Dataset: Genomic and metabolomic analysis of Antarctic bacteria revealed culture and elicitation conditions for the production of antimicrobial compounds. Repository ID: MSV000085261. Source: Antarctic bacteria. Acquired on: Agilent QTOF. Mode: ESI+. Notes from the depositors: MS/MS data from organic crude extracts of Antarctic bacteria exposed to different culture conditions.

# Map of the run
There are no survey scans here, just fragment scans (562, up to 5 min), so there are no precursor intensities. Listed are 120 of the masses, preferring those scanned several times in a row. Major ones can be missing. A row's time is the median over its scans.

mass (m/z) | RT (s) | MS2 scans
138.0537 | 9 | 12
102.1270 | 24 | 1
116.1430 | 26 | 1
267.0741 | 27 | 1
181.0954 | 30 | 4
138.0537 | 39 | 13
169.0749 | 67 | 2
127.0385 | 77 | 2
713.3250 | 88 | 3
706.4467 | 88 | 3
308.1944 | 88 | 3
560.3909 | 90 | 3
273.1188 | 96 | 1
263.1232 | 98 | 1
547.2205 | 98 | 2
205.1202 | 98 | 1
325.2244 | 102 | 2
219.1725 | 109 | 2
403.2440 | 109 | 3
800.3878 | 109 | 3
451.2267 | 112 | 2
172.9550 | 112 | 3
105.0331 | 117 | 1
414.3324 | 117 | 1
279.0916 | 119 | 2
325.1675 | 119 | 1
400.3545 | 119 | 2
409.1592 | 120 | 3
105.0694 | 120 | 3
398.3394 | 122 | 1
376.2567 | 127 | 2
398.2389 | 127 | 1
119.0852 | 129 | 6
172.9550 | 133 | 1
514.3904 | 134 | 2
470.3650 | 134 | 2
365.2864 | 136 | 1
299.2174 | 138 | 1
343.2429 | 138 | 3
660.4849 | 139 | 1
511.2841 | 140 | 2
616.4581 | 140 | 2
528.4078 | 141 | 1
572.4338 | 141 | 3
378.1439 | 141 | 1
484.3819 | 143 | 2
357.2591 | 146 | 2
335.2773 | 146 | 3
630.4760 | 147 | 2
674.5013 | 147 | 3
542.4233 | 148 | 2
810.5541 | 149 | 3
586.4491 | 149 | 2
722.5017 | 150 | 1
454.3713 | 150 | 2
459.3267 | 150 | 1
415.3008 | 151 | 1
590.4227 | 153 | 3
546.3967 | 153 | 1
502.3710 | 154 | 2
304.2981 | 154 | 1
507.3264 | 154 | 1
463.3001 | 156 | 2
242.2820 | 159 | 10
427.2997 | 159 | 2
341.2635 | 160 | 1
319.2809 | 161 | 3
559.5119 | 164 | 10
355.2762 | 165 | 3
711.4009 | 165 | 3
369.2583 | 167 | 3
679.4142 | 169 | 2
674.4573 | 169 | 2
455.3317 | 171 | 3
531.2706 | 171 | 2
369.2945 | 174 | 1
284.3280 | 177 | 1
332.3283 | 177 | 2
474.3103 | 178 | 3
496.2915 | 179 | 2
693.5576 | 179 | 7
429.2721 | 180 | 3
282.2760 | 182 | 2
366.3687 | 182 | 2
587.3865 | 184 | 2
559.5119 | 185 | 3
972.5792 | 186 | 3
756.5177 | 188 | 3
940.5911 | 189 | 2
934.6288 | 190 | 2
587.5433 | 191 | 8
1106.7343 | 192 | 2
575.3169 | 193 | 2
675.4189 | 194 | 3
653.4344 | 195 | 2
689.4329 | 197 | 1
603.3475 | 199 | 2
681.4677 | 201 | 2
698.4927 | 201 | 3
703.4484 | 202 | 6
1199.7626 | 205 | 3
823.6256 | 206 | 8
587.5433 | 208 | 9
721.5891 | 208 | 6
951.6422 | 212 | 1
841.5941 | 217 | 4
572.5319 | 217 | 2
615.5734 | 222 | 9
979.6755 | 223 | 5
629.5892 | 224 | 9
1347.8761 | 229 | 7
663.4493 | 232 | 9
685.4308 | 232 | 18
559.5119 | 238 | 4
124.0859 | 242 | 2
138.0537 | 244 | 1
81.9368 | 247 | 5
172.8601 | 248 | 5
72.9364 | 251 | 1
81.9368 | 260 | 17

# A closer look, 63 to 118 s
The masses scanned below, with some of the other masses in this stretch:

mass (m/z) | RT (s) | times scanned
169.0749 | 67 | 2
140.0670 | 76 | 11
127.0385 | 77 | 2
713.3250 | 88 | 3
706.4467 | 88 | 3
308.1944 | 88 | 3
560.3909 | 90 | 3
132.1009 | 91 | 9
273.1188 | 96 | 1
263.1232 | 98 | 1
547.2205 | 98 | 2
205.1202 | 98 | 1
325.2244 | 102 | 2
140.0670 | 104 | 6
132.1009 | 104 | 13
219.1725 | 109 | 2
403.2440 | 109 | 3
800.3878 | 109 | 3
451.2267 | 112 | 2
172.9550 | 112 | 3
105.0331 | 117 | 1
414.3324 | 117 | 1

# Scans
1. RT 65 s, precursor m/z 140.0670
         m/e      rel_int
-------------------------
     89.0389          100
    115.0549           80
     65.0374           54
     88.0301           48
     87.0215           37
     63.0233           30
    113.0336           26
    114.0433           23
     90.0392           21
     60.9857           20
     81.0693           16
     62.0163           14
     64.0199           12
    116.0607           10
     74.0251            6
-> Ion formula probably C5H11NNaO2+. This scan alone may not settle the call. Some main peaks are unassigned, so the spectrum may be mixed.

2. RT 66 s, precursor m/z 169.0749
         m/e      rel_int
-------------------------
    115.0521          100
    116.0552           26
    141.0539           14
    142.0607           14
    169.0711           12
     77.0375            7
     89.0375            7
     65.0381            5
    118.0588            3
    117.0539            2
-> Composition C11H9N2+; not identified further. This scan alone may not settle the call. Some main peaks are unassigned, so the spectrum may be mixed.

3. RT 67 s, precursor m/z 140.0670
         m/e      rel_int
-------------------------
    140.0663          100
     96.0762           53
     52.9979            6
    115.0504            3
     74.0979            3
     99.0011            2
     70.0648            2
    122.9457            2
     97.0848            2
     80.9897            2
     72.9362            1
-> Ion formula probably C5H11NNaO2+. This scan alone may not settle the call.

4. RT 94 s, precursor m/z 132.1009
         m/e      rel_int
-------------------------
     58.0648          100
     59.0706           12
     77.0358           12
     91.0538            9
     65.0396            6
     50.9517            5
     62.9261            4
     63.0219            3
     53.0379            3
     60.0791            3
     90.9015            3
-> Composition C6H14NO2+; not identified further. This scan alone may not settle the call. (p = 0.98).
Chance of each structure:
Alanine betaine, CC(C(=O)[O-])[N+](C)(C)C as [M+H]+ 30%
(2-methoxy-2-oxoethyl)-trimethylazanium, COC(=O)C[N+](C)(C)C as [M]+ 6%
Beta-alanine betaine, C[N+](C)(C)CCC(=O)[O-] as [M+H]+ 4%
(3-hydroxy-2-oxopropyl)-trimethylazanium, C[N+](C)(C)CC(=O)CO as [M]+ 3%
other 57%
Peaks:
65.0396 = C5H5+
58.0648 = C3H8N+ (C3H6O2 lost)

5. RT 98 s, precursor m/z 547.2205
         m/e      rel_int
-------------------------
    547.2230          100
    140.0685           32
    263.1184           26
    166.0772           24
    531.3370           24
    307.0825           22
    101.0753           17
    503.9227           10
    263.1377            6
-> Ion formula probably C23H38NaO13+. The selected precursor is its M+2 isotope peak.

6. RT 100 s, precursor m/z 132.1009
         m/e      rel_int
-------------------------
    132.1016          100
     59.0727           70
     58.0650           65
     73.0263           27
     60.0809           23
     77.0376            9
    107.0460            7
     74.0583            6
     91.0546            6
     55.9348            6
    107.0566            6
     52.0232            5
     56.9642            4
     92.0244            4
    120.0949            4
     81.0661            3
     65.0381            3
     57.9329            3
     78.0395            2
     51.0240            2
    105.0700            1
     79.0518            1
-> Composition C6H14NO2+; not identified further. This scan alone may not settle the call. (p = 0.98).
Chance of each structure:
(2-hydroxy-3-oxopropyl)-trimethylazanium, C[N+](C)(C)CC(O)C=O as [M]+ 17%
Beta-alanine betaine, C[N+](C)(C)CCC(=O)[O-] as [M+H]+ 13%
other 70%
Peaks:
132.1016 = precursor
74.0583 = C3H8NO+ (C3H6O lost)
65.0381 = C5H5+
60.0809 = C3H10N+ (C3H4O2 lost)
58.0650 = C3H8N+ (C3H6O2 lost)

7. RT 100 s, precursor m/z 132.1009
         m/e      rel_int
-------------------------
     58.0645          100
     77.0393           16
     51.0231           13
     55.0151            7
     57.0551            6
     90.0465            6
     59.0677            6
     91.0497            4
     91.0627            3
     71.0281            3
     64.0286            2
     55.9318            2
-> C6H14NO2+; most likely C6H13NO2 as [M+H]+. No structure assigned. This scan alone may not settle the call. (p = 0.82).
Peaks:
58.0645 = C3H8N+ (C3H6O2 lost)
51.0231 = C4H3+

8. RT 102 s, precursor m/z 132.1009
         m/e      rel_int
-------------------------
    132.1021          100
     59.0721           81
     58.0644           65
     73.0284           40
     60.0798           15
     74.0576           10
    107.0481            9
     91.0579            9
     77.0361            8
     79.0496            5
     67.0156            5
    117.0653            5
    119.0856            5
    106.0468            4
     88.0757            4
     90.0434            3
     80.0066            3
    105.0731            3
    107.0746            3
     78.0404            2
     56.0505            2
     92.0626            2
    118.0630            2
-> Composition C6H14NO2+; not identified further. This scan alone may not settle the call. (p = 0.98).
Chance of each structure:
(2-hydroxy-3-oxopropyl)-trimethylazanium, C[N+](C)(C)CC(O)C=O as [M]+ 17%
Beta-alanine betaine, C[N+](C)(C)CCC(=O)[O-] as [M+H]+ 13%
other 70%
Peaks:
132.1021 = precursor
88.0757 = C4H10NO+ (C2H4O lost)
73.0284 = C3H5O2+ (C3H9N lost)
60.0798 = C3H10N+ (C3H4O2 lost)
58.0644 = C3H8N+ (C3H6O2 lost)

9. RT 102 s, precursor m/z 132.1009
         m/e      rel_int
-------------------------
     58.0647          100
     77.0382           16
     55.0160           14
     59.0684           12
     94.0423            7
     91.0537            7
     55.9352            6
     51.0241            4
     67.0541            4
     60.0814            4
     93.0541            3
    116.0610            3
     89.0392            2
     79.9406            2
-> C6H14NO2+; most likely C6H13NO2 as [M+H]+. No structure assigned. This scan alone may not settle the call. (p = 0.82).
Peaks:
67.0541 = C5H7+
58.0647 = C3H8N+ (C3H6O2 lost)
55.0160 = C3H3O+
51.0241 = C4H3+

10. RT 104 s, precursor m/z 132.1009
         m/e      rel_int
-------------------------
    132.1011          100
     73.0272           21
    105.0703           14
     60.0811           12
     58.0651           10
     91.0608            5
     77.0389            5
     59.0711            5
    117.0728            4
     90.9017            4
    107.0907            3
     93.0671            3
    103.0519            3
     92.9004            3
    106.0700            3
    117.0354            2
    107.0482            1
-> Composition C6H14NO2+; not identified further. This scan alone may not settle the call.

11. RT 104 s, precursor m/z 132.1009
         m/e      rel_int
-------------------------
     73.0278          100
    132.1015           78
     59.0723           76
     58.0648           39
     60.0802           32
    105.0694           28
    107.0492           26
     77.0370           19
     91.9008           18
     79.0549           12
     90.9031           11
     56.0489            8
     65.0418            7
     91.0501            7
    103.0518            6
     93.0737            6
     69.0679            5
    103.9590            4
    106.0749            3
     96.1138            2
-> Composition C6H14NO2+; not identified further. This scan alone may not settle the call. (p = 0.98).
Chance of each structure:
(2-hydroxy-3-oxopropyl)-trimethylazanium, C[N+](C)(C)CC(O)C=O as [M]+ 17%
Beta-alanine betaine, C[N+](C)(C)CCC(=O)[O-] as [M+H]+ 13%
other 70%
Peaks:
132.1015 = precursor
79.0549 = C6H7+ (2 H2O + NH3 lost)
73.0278 = C3H5O2+ (C3H9N lost)
60.0802 = C3H10N+ (C3H4O2 lost)
58.0648 = C3H8N+ (C3H6O2 lost)
56.0489 = C3H6N+ (C3H8O2 lost)

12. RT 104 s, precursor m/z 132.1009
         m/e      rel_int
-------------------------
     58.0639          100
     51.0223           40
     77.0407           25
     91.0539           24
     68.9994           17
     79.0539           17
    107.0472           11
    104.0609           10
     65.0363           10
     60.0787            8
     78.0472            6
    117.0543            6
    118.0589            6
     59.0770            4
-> C6H14NO2+; most likely C6H13NO2 as [M+H]+. No structure assigned. This scan alone may not settle the call. (p = 0.82).
Peaks:
79.0539 = C6H7+ (2 H2O + NH3 lost)
58.0639 = C3H8N+ (C3H6O2 lost)
51.0223 = C4H3+

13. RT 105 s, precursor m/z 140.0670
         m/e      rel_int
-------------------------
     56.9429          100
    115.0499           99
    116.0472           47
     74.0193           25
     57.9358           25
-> Ion formula probably C5H11NNaO2+. This scan alone may not settle the call. Some main peaks are unassigned, so the spectrum may be mixed.

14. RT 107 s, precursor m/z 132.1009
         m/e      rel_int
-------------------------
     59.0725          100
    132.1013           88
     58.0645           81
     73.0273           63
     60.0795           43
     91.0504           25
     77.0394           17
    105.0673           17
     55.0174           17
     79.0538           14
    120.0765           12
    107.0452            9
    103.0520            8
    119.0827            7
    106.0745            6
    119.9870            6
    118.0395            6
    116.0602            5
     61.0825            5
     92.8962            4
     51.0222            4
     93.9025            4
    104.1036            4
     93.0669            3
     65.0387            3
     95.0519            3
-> C6H14NO2+; most likely C6H13NO2 as [M+H]+. No structure assigned. (p = 0.86).
Chance of each structure for C6H13NO2 [M+H]+:
Beta-alanine betaine, C[N+](C)(C)CCC(=O)[O-] 54%
other 46%
Peaks:
132.1013 = precursor
79.0538 = C6H7+ (2 H2O + NH3 lost)
73.0273 = C3H5O2+ (C3H9N lost)
60.0795 = C3H10N+ (C3H4O2 lost)
58.0645 = C3H8N+ (C3H6O2 lost)
55.0174 = C3H3O+

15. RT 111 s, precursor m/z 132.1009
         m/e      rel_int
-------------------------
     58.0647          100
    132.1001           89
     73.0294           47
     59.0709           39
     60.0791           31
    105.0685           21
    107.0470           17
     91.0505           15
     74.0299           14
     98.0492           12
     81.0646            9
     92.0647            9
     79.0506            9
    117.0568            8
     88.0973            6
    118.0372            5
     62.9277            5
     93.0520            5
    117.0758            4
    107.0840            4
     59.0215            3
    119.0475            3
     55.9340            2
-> C6H14NO2+; most likely C6H13NO2 as [M+H]+. No structure assigned. This scan alone may not settle the call. (p = 0.77).
Peaks:
132.1001 = precursor
73.0294 = C3H5O2+ (C3H9N lost)
60.0791 = C3H10N+ (C3H4O2 lost)
58.0647 = C3H8N+ (C3H6O2 lost)

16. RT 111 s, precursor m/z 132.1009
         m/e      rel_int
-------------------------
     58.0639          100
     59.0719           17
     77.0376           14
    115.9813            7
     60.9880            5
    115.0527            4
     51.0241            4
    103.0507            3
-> Composition C6H14NO2+; not identified further. This scan alone may not settle the call. (p = 0.98).
Chance of each structure:
Alanine betaine, CC(C(=O)[O-])[N+](C)(C)C as [M+H]+ 26%
(2-methoxy-2-oxoethyl)-trimethylazanium, COC(=O)C[N+](C)(C)C as [M]+ 5%
Beta-alanine betaine, C[N+](C)(C)CCC(=O)[O-] as [M+H]+ 4%
(3-hydroxy-2-oxopropyl)-trimethylazanium, C[N+](C)(C)CC(=O)CO as [M]+ 3%
other 62%
Peaks:
58.0639 = C3H8N+ (C3H6O2 lost)

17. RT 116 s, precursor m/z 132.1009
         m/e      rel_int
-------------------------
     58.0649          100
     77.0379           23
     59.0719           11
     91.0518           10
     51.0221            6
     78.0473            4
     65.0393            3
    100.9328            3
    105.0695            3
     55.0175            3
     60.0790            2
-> C6H14NO2+; most likely C6H13NO2 as [M+H]+. No structure assigned. (p = 0.73).
Chance of each structure:
Alanine betaine, CC(C(=O)[O-])[N+](C)(C)C as [M+H]+ 29%
(2-methoxy-2-oxoethyl)-trimethylazanium, COC(=O)C[N+](C)(C)C as [M]+ 7%
Beta-alanine betaine, C[N+](C)(C)CCC(=O)[O-] as [M+H]+ 4%
(3-hydroxy-2-oxopropyl)-trimethylazanium, C[N+](C)(C)CC(=O)CO as [M]+ 4%
other 56%
Peaks:
58.0649 = C3H8N+ (C3H6O2 lost)
51.0221 = C4H3+

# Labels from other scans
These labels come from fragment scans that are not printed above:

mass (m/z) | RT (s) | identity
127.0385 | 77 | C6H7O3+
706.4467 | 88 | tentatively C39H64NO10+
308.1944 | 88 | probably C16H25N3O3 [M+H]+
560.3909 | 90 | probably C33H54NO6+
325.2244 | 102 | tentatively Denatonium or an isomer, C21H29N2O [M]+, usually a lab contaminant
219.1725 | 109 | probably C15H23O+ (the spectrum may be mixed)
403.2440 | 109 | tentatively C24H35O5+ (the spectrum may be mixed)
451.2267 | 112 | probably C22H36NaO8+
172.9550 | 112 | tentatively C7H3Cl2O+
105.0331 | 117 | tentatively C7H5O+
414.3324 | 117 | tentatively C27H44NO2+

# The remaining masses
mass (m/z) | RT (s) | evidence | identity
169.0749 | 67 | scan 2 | probably C11H9N2+ (the spectrum may be mixed)
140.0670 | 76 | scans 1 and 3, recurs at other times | tentatively C5H11NNaO2+ (the spectrum may be mixed) (perhaps background, or a peak's tail)
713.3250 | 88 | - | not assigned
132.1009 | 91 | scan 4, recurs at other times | probably C6H14NO2+ (perhaps background, or a peak's tail)
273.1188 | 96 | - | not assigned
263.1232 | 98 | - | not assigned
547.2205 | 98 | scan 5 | perhaps an isotope peak of C23H38NaO13+
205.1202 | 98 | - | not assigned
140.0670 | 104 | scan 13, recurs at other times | tentatively C5H11NNaO2+ (the spectrum may be mixed) (perhaps background, or a peak's tail)
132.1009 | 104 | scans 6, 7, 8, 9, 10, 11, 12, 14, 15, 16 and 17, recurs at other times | probably C6H13NO2 [M+H]+ (perhaps background, or a peak's tail)
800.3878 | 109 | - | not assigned